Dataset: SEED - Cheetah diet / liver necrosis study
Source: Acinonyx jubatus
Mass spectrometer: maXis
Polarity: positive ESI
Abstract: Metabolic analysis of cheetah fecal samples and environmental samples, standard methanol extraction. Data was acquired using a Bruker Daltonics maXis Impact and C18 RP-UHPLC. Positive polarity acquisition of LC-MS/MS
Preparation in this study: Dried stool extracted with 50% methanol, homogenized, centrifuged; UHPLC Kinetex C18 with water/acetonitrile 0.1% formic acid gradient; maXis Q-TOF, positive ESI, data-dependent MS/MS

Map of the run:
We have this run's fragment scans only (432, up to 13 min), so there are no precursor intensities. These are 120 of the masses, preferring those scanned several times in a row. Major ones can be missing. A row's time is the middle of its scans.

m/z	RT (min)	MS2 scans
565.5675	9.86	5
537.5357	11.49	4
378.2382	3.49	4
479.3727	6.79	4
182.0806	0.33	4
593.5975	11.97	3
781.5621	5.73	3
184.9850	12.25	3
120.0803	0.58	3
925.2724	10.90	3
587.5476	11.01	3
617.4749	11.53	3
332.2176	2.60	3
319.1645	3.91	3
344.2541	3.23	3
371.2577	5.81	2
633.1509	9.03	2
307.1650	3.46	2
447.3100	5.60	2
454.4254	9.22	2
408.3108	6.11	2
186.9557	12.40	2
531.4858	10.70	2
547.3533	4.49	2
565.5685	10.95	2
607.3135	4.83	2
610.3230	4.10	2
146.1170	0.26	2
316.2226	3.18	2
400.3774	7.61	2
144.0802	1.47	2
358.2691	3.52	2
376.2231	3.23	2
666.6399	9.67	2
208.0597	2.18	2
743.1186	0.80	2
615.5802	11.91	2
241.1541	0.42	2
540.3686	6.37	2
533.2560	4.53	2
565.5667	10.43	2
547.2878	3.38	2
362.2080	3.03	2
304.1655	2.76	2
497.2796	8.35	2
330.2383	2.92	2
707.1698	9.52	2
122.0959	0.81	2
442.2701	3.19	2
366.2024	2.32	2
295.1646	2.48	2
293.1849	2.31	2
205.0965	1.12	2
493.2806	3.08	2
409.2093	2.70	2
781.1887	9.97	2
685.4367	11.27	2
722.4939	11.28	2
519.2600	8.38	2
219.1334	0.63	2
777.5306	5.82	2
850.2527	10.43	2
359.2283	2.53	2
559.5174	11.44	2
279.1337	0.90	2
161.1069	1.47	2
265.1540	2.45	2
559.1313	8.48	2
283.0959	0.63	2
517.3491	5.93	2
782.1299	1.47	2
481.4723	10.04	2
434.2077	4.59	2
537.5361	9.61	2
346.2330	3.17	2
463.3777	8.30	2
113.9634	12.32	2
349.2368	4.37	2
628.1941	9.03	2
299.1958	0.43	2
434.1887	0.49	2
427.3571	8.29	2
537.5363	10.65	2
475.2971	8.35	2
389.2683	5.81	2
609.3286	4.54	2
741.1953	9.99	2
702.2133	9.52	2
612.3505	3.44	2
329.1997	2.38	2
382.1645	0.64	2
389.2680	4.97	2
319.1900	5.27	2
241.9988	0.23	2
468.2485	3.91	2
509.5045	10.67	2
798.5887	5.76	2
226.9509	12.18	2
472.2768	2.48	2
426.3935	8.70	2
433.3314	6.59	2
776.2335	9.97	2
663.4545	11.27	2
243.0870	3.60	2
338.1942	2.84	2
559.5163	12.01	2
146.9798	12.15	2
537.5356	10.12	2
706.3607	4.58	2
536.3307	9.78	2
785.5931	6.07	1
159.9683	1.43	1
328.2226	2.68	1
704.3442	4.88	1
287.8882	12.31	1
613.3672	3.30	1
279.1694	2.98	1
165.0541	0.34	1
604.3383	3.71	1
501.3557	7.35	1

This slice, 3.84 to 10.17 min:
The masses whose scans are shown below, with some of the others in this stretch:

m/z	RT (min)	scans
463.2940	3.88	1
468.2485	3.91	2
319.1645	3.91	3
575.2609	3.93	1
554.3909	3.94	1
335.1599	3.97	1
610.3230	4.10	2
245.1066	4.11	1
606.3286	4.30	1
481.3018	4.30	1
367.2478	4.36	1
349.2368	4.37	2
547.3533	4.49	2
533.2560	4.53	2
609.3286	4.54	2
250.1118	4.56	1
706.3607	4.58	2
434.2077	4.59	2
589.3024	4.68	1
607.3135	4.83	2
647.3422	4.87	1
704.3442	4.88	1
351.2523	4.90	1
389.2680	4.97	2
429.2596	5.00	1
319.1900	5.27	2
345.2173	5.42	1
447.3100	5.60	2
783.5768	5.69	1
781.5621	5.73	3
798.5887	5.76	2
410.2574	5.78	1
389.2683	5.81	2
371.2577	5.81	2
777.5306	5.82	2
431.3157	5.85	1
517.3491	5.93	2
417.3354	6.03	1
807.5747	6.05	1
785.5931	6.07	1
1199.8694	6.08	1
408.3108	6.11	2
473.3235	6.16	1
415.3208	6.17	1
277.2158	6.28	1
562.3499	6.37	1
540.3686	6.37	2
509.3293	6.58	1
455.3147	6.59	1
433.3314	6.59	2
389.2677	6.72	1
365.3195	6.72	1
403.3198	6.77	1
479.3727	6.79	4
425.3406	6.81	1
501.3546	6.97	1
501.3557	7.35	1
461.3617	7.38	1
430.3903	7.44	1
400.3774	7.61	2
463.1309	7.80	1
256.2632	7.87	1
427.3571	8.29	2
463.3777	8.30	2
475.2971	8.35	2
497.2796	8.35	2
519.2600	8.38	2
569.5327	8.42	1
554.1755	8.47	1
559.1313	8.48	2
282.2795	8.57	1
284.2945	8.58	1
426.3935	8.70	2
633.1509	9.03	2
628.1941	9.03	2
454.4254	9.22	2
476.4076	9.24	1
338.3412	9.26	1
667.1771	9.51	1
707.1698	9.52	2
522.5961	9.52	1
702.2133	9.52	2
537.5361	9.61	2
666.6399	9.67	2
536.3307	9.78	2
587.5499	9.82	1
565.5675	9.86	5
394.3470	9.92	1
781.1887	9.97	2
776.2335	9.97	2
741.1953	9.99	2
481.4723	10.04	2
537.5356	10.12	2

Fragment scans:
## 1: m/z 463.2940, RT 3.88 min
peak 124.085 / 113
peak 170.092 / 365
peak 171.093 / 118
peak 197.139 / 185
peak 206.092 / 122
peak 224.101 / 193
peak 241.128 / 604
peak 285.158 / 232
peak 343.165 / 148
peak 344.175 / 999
Unknown.

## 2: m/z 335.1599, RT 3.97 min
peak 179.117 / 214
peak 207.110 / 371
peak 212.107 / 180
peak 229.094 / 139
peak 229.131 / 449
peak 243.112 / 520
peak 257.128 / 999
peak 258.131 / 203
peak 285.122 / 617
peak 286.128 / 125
Probably not a sample metabolite as such: calcium adduct ion, CaC11H27N4O5+.

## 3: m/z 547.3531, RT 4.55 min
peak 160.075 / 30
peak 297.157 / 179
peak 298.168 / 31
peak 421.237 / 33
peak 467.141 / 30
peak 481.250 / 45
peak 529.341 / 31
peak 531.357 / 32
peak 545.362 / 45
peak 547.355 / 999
Precursor loses H2O to 529.341. Ranked ion formulas (unconfirmed): C34H47N2O4+ 0.40.

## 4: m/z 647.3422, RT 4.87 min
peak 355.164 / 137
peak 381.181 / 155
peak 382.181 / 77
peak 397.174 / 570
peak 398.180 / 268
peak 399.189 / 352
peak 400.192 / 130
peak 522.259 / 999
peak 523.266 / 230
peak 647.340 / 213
Best ion formula, uncertain: C36H47N4O7+.
Assigned peaks:
  m/z 523.266 C31H39O7+
  m/z 397.174 C22H25N2O5+
  m/z 382.181 C26H24NO2+
  m/z 355.164 C20H23N2O4+

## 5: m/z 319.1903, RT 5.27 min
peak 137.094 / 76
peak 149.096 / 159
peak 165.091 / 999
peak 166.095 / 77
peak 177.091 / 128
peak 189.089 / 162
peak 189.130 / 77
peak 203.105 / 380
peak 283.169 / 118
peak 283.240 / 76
C19H27O4+; most likely C19H26O4 as [M+H]+. No structure assigned.
Assigned peaks:
  m/z 283.169 C19H23O2+
  m/z 203.105 C13H15O2+
  m/z 177.091 C11H13O2+
  m/z 165.091 C10H13O2+
  m/z 149.096 C10H13O+
  m/z 137.094 C9H13O+
Structure candidates for C19H26O4 [M+H]+, most likely first:
  Cc1c(C)c2c(c(C)c1O)C=CC(C)(CCCC(C)C(=O)O)O2 (in silico) (12%)
  none of these (88%)

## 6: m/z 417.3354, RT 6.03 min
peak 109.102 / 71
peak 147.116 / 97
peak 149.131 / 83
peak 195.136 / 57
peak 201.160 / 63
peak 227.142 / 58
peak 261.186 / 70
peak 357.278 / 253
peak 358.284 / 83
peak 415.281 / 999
Best ion formula, uncertain: C27H45O3+. Much of the strong signal is not assigned to this ion.

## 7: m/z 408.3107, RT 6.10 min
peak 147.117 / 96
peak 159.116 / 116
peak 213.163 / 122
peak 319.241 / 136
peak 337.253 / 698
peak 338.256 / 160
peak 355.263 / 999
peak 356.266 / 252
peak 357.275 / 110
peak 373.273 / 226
[M+NH4]+ of C24H38O4; a weak lead is 7alpha-hydroxy-3-oxo-5beta-cholan-24-oate, CC(CCC(=O)O)C1CCC2C3C(O)CC4CC(=O)CCC4(C)C3CCC12C or something close to it.
Assigned peaks:
  m/z 373.273 C24H37O3+
  m/z 355.263 C24H35O2+
  m/z 337.253 C24H33O+
  m/z 319.241 C24H31+
  m/z 213.163 C16H21+
  m/z 159.116 C12H15+
  m/z 147.117 C11H15+
Structure candidates for C24H38O4 [M+NH4]+, most likely first:
  7alpha-hydroxy-3-oxo-5beta-cholan-24-oate, CC(CCC(=O)O)C1CCC2C3C(O)CC4CC(=O)CCC4(C)C3CCC12C (41%)
  12alpha-hydroxy-3-oxo-5beta-cholan-24-oate, CC(CCC(=O)O)C1CCC2C3CCC4CC(=O)CCC4(C)C3CC(O)C12C (24%)
  3beta-Hydroxy-11-oxo-5beta-cholan-24-oic Acid, CC(CCC(=O)O)C1CCC2C3CCC4CC(O)CCC4(C)C3C(=O)CC12C (6%)
  CC(CCC(=O)O)C1CCC2C3CC(=O)C4CC(O)CCC4(C)C3CCC12C (5%)
  none of these (24%)

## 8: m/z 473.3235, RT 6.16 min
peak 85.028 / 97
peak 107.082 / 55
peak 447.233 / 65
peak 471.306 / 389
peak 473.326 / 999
Ion formula C27H46NaO5+; adduct and structure open. This scan alone may not settle the call.

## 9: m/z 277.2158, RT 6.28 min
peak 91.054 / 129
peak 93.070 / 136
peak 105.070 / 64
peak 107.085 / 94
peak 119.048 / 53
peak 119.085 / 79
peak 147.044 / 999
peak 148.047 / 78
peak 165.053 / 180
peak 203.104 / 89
Ion formula C18H29O2+; adduct and structure open.

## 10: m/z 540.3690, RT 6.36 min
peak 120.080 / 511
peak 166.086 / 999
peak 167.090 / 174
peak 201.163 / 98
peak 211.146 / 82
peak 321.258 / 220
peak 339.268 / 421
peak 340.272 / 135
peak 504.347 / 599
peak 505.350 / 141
Neutral formula C33H49NO5 ([M+H]+); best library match Phe-DCA, SMILES CC(CCC(=O)NC(Cc1ccccc1)C(=O)O)C1CCC2C3CCC4CC(O)CCC4(C)C3CC(O)C12C. Ambiguous: Phenylalanine conjugated chenodeoxycholic acid (CC(CCC(=O)NC(Cc1ccccc1)C(=O)O)C1CCC2C3C(O)CC4CC(O)CCC4(C)C3CCC12C) fits too.
Assigned peaks:
  m/z 504.347 C33H46NO3+
  m/z 339.268 C24H35O+
  m/z 321.258 C24H33+
  m/z 211.146 C16H19+
  m/z 201.163 C15H21+
  m/z 166.086 C9H12NO2+
  m/z 120.080 C8H10N+

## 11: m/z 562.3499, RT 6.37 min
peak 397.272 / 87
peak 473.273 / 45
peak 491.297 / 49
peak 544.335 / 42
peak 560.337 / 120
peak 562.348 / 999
Appears at about the same time as scan 10, and the two masses fit one molecule, C33H49NO5, as [M+H]+ there and [M+Na]+ here. That would make the ion C33H49NNaO5+.
Assigned peaks:
  m/z 562.348 C33H49NNaO5+ (precursor)
  m/z 544.335 C33H47NNaO4+

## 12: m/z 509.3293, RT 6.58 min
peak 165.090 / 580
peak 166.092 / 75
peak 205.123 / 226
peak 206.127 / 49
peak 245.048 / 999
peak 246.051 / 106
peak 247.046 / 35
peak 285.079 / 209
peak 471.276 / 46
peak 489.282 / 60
C29H49O5S+; most likely C29H48O5S as [M+H]+. No structure assigned.
Assigned peaks:
  m/z 285.079 C13H17O5S+
  m/z 245.048 C10H13O5S+
  m/z 205.123 C13H17O2+
  m/z 165.090 C10H13O2+
Structure candidates for C29H48O5S [M+H]+, most likely first:
  Cc1c(C)c2c(c(C)c1OS(=O)(=O)O)CCC(C)(C=CCC(C)CCCC(C)CCCC(C)C)O2 (in silico) (10%)
  none of these (90%)

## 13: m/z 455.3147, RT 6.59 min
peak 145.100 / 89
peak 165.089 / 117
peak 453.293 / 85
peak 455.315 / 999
Best ion formula, uncertain: C27H44NaO4+. Another ion of the same compound would help confirm this.

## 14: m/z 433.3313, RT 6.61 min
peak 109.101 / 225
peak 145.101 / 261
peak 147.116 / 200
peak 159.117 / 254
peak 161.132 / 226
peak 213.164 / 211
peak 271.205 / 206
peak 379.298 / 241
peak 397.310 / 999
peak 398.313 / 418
Likely trihydroxycholestanoic acid, CC(CCCC(C)C1CCC2C3C(O)CC4CC(O)CCC4(C)C3CC(O)C12C)C(=O)O or a close isomer (C27H46O5, [M+H-H2O]+).
Assigned peaks:
  m/z 397.310 C27H41O2+
  m/z 379.298 C27H39O+
  m/z 271.205 C19H27O+
  m/z 213.164 C16H21+
  m/z 161.132 C12H17+
  m/z 159.117 C12H15+
  m/z 147.116 C11H15+
  m/z 145.101 C11H13+
  m/z 109.101 C8H13+
Structure candidates, most likely first:
  trihydroxycholestanoic acid, CC(CCCC(C)C1CCC2C3C(O)CC4CC(O)CCC4(C)C3CC(O)C12C)C(=O)O as [M+H-H2O]+ (13%)
  3beta,7alpha-Dihydroxy-5-cholestenoate, CC(CCCC(C)C1CCC2C3C(O)C=C4CC(O)CCC4(C)C3CCC12C)C(=O)O as [M+H]+ (4%)
  3beta,4beta-dihydroxycholest-5-en-26-oate, CC(CCCC(C)C1CCC2C3CC=C4C(O)C(O)CCC4(C)C3CCC12C)C(=O)O as [M+H]+ (4%)
  none of these (79%)

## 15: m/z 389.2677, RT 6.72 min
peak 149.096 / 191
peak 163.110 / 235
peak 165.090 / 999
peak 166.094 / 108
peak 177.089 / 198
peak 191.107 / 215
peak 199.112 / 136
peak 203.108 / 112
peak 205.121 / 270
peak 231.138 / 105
C24H37O4+; most likely C24H36O4 as [M+H]+. No structure assigned.
Assigned peaks:
  m/z 231.138 C15H19O2+
  m/z 205.121 C13H17O2+
  m/z 199.112 C14H15O+
  m/z 191.107 C12H15O2+
  m/z 177.089 C11H13O2+
  m/z 165.090 C10H13O2+
  m/z 163.110 C11H15O+
  m/z 149.096 C10H13O+

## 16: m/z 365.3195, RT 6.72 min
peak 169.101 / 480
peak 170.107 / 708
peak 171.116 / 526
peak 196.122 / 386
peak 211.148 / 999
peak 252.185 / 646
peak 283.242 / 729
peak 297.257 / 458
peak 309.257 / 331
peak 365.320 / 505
Best ion formula, uncertain: C27H41+.
Assigned peaks:
  m/z 365.320 C27H41+ (precursor)
  m/z 309.257 C23H33+
  m/z 297.257 C22H33+
  m/z 283.242 C21H31+
  m/z 211.148 C16H19+
  m/z 171.116 C13H15+
  m/z 169.101 C13H13+
Structure candidates, most likely first:
  Cc1cc2c(c3c1C(C(C)CCCC(C)C)CC3)CCC1CC(O)CCC21C as [M+H-H2O]+ (9%)
  Cc1c2c(cc3c1CCC1(C)C3CCC1C(C)CCCC(C)C)C=CCC2 as [M+H]+ (5%)
  none of these (86%)

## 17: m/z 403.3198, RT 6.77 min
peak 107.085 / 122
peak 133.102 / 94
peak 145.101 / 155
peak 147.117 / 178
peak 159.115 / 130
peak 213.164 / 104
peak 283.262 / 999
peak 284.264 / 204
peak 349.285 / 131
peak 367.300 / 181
Best ion formula, uncertain: C26H43O3+.
Assigned peaks:
  m/z 367.300 C26H39O+
  m/z 349.285 C26H37+
  m/z 283.262 C18H35O2+
  m/z 213.164 C16H21+
  m/z 159.115 C12H15+
  m/z 147.117 C11H15+
  m/z 145.101 C11H13+
  m/z 107.085 C8H11+

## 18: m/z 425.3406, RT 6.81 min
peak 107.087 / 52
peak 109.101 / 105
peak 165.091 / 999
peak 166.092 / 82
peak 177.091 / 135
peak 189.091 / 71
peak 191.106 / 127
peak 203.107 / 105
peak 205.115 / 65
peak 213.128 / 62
Tentatively alpha-Tocotrienol, CC(C)=CCCC(C)=CCCC(C)=CCCC1(C)CCc2c(C)c(O)c(C)c(C)c2O1 (C29H44O2, [M+H]+).
Assigned peaks:
  m/z 213.128 C15H17O+
  m/z 203.107 C13H15O2+
  m/z 191.106 C12H15O2+
  m/z 189.091 C12H13O2+
  m/z 177.091 C11H13O2+
  m/z 165.091 C10H13O2+
  m/z 109.101 C8H13+
Structure candidates for C29H44O2 [M+H]+, most likely first:
  alpha-Tocotrienol, CC(C)=CCCC(C)=CCCC(C)=CCCC1(C)CCc2c(C)c(O)c(C)c(C)c2O1 (57%)
  C=CC(=C(C)CCC=C(C)CCCC(C)C)C1(C)CCc2c(C)c(O)c(C)c(C)c2O1 (7%)
  none of these (36%)

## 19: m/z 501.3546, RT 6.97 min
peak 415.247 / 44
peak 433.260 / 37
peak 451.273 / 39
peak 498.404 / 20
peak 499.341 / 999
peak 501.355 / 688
Best ion formula, uncertain: C29H50NaO5+.

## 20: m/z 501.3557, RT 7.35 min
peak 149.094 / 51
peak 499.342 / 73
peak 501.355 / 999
Ion formula C29H50NaO5+; adduct and structure open. Another ion of the same compound would help confirm this.

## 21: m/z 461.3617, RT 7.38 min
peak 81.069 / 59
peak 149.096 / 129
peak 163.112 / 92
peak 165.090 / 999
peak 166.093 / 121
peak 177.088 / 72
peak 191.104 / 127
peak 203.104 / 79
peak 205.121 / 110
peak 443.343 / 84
C29H49O4+; most likely C29H48O4 as [M+H]+. No structure assigned. Likely class: Prenol lipids.
Assigned peaks:
  m/z 205.121 C13H17O2+
  m/z 165.090 C10H13O2+
  m/z 163.112 C11H15O+
  m/z 149.096 C10H13O+
  m/z 81.069 C6H9+

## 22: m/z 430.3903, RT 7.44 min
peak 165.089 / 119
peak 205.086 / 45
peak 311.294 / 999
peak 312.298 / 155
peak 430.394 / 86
Ion formula C25H52NO4+; adduct and structure open. This scan alone may not settle the call.
Assigned peaks:
  m/z 311.294 C20H39O2+
  m/z 165.089 C10H13O2+

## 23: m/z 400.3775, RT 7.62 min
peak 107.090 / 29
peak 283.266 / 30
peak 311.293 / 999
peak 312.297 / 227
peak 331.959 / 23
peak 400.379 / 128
Best ion formula, uncertain: C24H50NO3+.
Assigned peaks:
  m/z 400.379 C24H50NO3+ (precursor)
  m/z 311.293 C20H39O2+
Structure candidates for C24H50NO3 [M]+, most likely first:
  2-hydroxyethyl-dimethyl-(2-octadecanoyloxyethyl)azanium, CCCCCCCCCCCCCCCCCC(=O)OCC[N+](C)(C)CCO (45%)
  none of these (55%)

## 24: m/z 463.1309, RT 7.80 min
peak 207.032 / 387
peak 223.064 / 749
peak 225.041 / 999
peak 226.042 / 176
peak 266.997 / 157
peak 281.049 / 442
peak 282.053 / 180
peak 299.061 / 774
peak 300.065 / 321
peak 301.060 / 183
No annotation.

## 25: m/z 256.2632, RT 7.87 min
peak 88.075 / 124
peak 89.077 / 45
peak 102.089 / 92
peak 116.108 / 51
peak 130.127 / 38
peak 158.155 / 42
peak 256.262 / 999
Likely Palmitamide, CCCCCCCCCCCCCCCC(N)=O or a close isomer (C16H33NO, [M+H]+).
Assigned peaks:
  m/z 256.262 C16H34NO+ (precursor)
  m/z 158.155 C9H20NO+
  m/z 116.108 C6H14NO+
  m/z 88.075 C4H10NO+

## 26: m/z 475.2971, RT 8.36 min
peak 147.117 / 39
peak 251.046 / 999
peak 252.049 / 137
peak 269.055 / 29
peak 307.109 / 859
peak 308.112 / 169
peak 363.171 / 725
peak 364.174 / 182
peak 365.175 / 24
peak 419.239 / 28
C28H44O4P+; most likely C28H43O4P as [M+H]+. No structure assigned.
Assigned peaks:
  m/z 363.171 C20H28O4P+
  m/z 307.109 C16H20O4P+
  m/z 251.046 C12H12O4P+

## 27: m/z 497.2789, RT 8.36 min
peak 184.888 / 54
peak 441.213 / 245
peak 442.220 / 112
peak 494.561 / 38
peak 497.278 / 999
Comes out with scan 26, and the two masses fit one molecule, C28H43O4P, as [M+H]+ there and [M+Na]+ here. Tentatively bis(2,4-ditert-butylphenyl) hydrogen phosphate, CC(C)(C)c1ccc(OP(=O)(O)Oc2ccc(C(C)(C)C)cc2C(C)(C)C)c(C(C)(C)C)c1 (C28H43O4P, [M+Na]+). Another ion of the same compound would help confirm this.
Assigned peaks:
  m/z 497.278 C28H43NaO4P+ (precursor)
  m/z 441.213 C24H35NaO4P+

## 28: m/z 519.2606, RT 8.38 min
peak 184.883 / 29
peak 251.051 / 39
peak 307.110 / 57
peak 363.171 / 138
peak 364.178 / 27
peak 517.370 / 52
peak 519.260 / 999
Comes out with scan 27, and the two masses fit one molecule, C28H43O4P, as [M+Na]+ there and [M+2Na-H]+ here. Without that clue: C32H36N2NaO3+; most likely C32H36N2O3 as [M+Na]+. No structure assigned. Another ion of the same compound would help confirm this.

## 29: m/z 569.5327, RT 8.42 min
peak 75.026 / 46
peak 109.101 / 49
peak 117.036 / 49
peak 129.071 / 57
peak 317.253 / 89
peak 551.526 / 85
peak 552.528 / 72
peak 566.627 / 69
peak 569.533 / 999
Best ion formula, uncertain: C39H69O2+. This scan alone may not settle the call.

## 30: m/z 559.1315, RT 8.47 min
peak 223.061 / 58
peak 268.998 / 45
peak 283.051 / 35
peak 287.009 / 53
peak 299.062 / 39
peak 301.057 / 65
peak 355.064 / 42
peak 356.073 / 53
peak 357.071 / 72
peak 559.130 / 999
Likely siloxane background ion. This scan alone may not settle the call.

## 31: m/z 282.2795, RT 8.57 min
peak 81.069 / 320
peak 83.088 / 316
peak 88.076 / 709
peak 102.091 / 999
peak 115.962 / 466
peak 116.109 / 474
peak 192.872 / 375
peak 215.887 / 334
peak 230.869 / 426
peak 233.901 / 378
Best ion formula, uncertain: C18H36NO+. This scan alone may not settle the call. Much of the strong signal is not assigned to this ion.

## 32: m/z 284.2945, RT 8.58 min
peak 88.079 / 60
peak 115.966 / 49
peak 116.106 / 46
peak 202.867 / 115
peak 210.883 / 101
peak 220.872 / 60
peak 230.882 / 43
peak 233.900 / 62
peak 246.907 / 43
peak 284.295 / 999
Likely inorganic or metal-containing ion.

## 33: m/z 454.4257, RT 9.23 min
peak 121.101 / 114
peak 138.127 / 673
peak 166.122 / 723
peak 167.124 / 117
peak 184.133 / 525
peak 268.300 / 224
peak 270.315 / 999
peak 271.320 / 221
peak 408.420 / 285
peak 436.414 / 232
[M+H]+ of C28H55NO3; a weak lead is 10-(octadecylamino)-10-oxodecanoic acid, CCCCCCCCCCCCCCCCCCNC(=O)CCCCCCCCC(=O)O or something close to it.
Assigned peaks:
  m/z 436.414 C28H54NO2+
  m/z 408.420 C27H54NO+
  m/z 270.315 C18H40N+
  m/z 268.300 C18H38N+
  m/z 184.133 C10H18NO2+
  m/z 166.122 C10H16NO+
  m/z 138.127 C9H16N+
  m/z 121.101 C9H13+

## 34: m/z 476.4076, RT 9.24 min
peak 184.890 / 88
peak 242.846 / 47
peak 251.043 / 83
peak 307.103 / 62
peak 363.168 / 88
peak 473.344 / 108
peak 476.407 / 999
Elutes with scan 33, and the two masses fit one molecule, C28H55NO3, as [M+H]+ there and [M+Na]+ here. So this ion is probably C28H55NNaO3+.

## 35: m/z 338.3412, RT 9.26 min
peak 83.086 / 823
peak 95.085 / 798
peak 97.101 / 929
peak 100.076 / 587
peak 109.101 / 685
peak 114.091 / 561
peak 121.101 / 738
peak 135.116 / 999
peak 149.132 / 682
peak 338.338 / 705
C22H44NO+; most likely C22H43NO as [M+H]+. No structure assigned.
Assigned peaks:
  m/z 338.338 C22H44NO+ (precursor)
  m/z 149.132 C11H17+
  m/z 135.116 C10H15+
  m/z 121.101 C9H13+
  m/z 114.091 C6H12NO+
  m/z 109.101 C8H13+
  m/z 100.076 C5H10NO+
  m/z 97.101 C7H13+
  m/z 95.085 C7H11+
  m/z 83.086 C6H11+

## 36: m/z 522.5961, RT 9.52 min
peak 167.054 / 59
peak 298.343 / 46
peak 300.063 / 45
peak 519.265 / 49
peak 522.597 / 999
Ion formula C36H76N+; adduct and structure open.

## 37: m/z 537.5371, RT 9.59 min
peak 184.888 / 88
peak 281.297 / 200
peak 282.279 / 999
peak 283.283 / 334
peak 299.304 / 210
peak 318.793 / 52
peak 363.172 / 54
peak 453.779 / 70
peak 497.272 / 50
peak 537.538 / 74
[M+H]+ of C34H68N2O2; a weak lead is N-[2-(hexadecanoylamino)ethyl]hexadecanamide, CCCCCCCCCCCCCCCC(=O)NCCNC(=O)CCCCCCCCCCCCCCC or something close to it. This scan alone may not settle the call.
Assigned peaks:
  m/z 537.538 C34H69N2O2+ (precursor)
  m/z 299.304 C18H39N2O+
  m/z 282.279 C18H36NO+
  m/z 281.297 C18H37N2+

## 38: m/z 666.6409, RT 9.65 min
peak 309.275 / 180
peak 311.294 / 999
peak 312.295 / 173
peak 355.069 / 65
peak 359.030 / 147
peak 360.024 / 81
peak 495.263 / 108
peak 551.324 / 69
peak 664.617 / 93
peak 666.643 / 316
Likely siloxane background ion. This scan alone may not settle the call.

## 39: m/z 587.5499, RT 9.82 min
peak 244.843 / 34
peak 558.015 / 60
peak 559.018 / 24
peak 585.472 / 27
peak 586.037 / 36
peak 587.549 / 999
Ion formula C36H72N2NaO2+; adduct and structure open. Another ion of the same compound would help confirm this.

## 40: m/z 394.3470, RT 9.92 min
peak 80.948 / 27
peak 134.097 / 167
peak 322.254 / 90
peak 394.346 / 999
[M+H]+ of C28H43N; a weak lead is DODPA, CC(C)(C)CC(C)(C)c1ccc(Nc2ccc(C(C)(C)CC(C)(C)C)cc2)cc1 or something close to it.
Assigned peaks:
  m/z 394.346 C28H44N+ (precursor)
  m/z 322.254 C23H32N+
  m/z 134.097 C9H12N+
Structure candidates for C28H43N [M+H]+, most likely first:
  DODPA, CC(C)(C)CC(C)(C)c1ccc(Nc2ccc(C(C)(C)CC(C)(C)C)cc2)cc1 (37%)
  CCC(C)CC(C)(C)c1ccc(Nc2ccc(C(C)(C)CC(C)(C)C)cc2)cc1 (3%)
  none of these (60%)

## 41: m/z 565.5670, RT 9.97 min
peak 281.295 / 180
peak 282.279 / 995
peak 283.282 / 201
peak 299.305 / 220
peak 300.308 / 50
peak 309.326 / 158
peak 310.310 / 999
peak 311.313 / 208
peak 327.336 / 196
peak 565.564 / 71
Likely N-[2-(hexadecanoylamino)ethyl]octadecanamide, CCCCCCCCCCCCCCCCCC(=O)NCCNC(=O)CCCCCCCCCCCCCCC or a close isomer (C36H72N2O2, [M+H]+).
Assigned peaks:
  m/z 565.564 C36H73N2O2+ (precursor)
  m/z 327.336 C20H43N2O+
  m/z 310.310 C20H40NO+
  m/z 309.326 C20H41N2+
  m/z 299.305 C18H39N2O+
  m/z 282.279 C18H36NO+
  m/z 281.295 C18H37N2+

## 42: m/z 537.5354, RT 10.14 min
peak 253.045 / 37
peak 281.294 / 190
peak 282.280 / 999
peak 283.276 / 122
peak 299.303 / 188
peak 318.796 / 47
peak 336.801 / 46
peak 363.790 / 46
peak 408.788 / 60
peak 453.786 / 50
[M+H]+ of C34H68N2O2; a weak lead is N-[2-(hexadecanoylamino)ethyl]hexadecanamide, CCCCCCCCCCCCCCCC(=O)NCCNC(=O)CCCCCCCCCCCCCCC or something close to it. This scan alone may not settle the call.
Assigned peaks:
  m/z 299.303 C18H39N2O+
  m/z 283.276 C17H35N2O+
  m/z 282.280 C18H36NO+
  m/z 281.294 C18H37N2+

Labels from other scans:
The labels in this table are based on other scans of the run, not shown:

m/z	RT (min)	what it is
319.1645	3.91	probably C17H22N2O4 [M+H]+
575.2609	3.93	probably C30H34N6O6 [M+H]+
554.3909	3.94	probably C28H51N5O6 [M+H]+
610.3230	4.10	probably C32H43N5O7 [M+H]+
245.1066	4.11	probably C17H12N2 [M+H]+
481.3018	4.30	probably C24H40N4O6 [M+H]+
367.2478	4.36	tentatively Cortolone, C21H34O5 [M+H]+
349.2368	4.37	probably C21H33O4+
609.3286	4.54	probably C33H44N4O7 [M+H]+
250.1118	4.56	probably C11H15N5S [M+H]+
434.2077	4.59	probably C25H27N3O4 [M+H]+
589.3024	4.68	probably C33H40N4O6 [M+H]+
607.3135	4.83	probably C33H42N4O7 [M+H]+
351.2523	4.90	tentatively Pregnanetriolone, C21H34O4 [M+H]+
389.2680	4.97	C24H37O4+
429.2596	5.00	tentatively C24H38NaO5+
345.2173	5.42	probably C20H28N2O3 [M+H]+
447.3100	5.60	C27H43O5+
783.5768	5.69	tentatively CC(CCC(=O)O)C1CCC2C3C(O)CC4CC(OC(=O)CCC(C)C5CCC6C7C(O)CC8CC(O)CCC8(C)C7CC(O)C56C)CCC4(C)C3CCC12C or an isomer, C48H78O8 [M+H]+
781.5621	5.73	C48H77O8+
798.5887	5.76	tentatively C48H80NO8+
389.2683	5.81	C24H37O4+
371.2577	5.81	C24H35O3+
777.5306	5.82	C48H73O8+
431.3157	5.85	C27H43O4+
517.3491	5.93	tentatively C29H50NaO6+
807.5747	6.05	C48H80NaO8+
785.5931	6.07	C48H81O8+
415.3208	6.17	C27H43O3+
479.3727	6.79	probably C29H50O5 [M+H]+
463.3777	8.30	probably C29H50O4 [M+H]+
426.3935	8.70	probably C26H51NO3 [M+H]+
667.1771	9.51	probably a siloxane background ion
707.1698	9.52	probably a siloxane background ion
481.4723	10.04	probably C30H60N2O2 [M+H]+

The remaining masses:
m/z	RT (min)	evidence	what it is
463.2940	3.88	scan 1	unlabelled
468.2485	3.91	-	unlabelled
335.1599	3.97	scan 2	probably a calcium adduct ion
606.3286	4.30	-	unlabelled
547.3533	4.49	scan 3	unlabelled
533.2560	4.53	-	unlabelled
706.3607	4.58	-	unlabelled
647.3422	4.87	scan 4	tentatively C36H47N4O7+
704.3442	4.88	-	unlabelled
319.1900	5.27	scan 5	probably C19H26O4 [M+H]+
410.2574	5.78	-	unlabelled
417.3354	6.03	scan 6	tentatively C27H45O3+ (the spectrum may be mixed)
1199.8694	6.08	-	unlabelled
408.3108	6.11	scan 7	tentatively 7alpha-hydroxy-3-oxo-5beta-cholan-24-oate or an isomer, C24H38O4 [M+NH4]+
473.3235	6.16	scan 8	probably C27H46NaO5+
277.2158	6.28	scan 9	probably C18H29O2+
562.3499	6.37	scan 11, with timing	probably [M+Na]+ of the molecule that gives 540.3686 (putatively Phe-DCA or an isomer)
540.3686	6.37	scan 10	putatively Phe-DCA or an isomer, C33H49NO5 [M+H]+
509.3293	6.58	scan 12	probably C29H48O5S [M+H]+
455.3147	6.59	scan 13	tentatively C27H44NaO4+
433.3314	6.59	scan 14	likely trihydroxycholestanoic acid or an isomer, C27H46O5 [M+H-H2O]+
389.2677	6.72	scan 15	probably C24H36O4 [M+H]+
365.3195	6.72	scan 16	tentatively C27H41+
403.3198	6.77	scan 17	tentatively C26H43O3+
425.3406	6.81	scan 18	tentatively alpha-Tocotrienol, C29H44O2 [M+H]+
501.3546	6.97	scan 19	tentatively C29H50NaO5+
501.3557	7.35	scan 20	probably C29H50NaO5+
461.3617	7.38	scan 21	probably C29H48O4 [M+H]+
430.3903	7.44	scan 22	probably C25H52NO4+
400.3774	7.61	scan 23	tentatively C24H50NO3+
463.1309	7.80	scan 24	unlabelled
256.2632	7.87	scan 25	likely Palmitamide or an isomer, C16H33NO [M+H]+, usually a lab contaminant
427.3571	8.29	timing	probably [M+H-2H2O]+ of the molecule that gives 463.3777 (C29H50O4)
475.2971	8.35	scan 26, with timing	probably [M+H]+ of the molecule that gives 497.2796 (C28H43O4P), usually a lab contaminant
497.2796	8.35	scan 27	tentatively bis(2,4-ditert-butylphenyl) hydrogen phosphate, C28H43O4P [M+Na]+, usually a lab contaminant
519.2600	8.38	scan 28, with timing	probably C32H36N2O3 [M+Na]+, though it may just be [M+2Na-H]+ of the molecule that gives 497.2796 (C28H43O4P), usually a lab contaminant
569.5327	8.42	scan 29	tentatively C39H69O2+
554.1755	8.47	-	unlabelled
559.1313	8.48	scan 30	probably a siloxane background ion
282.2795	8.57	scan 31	tentatively C18H36NO+ (the spectrum may be mixed)
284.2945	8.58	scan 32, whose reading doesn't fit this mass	unlabelled
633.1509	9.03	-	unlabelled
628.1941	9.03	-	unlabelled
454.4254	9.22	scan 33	tentatively 10-(octadecylamino)-10-oxodecanoic acid or an isomer, C28H55NO3 [M+H]+, usually a lab contaminant
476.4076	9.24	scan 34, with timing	probably [M+Na]+ of the molecule that gives 454.4254 (tentatively 10-(octadecylamino)-10-oxodecanoic acid or an isomer), usually a lab contaminant
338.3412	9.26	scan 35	probably C22H43NO [M+H]+
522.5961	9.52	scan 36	probably C36H76N+
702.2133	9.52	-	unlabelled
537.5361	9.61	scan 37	tentatively N-[2-(hexadecanoylamino)ethyl]hexadecanamide or an isomer, C34H68N2O2 [M+H]+, usually a lab contaminant
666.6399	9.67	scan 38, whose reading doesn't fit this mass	unlabelled
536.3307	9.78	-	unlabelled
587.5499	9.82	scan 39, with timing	probably [M+Na]+ of the molecule that gives 565.5675 (likely N-[2-(hexadecanoylamino)ethyl]octadecanamide or an isomer), usually a lab contaminant
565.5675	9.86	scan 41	likely N-[2-(hexadecanoylamino)ethyl]octadecanamide or an isomer, C36H72N2O2 [M+H]+, usually a lab contaminant
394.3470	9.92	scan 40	tentatively DODPA or an isomer, C28H43N [M+H]+, usually a lab contaminant
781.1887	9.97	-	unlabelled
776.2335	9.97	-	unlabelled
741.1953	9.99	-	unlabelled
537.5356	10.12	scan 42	tentatively N-[2-(hexadecanoylamino)ethyl]hexadecanamide or an isomer, C34H68N2O2 [M+H]+, usually a lab contaminant

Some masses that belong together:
- At 6.37 min, 2 masses probably come from one molecule, putatively Phe-DCA or an isomer (C33H49NO5): 540.3686 [M+H]+ and 562.3499 [M+Na]+.
- At 8.30 min, 2 masses probably come from one molecule, C29H50O4: 463.3777 [M+H]+ and 427.3571 [M+H-2H2O]+.
- At 8.35 min, 2 masses probably come from one molecule, tentatively bis(2,4-ditert-butylphenyl) hydrogen phosphate (C28H43O4P), usually a lab contaminant: 497.2796 [M+Na]+ and 475.2971 [M+H]+.
- At 9.22 min, 2 masses probably come from one molecule, tentatively 10-(octadecylamino)-10-oxodecanoic acid or an isomer (C28H55NO3), usually a lab contaminant: 454.4254 [M+H]+ and 476.4076 [M+Na]+.
- At 9.86 min, 2 masses probably come from one molecule, likely N-[2-(hexadecanoylamino)ethyl]octadecanamide or an isomer (C36H72N2O2), usually a lab contaminant: 565.5675 [M+H]+ and 587.5499 [M+Na]+.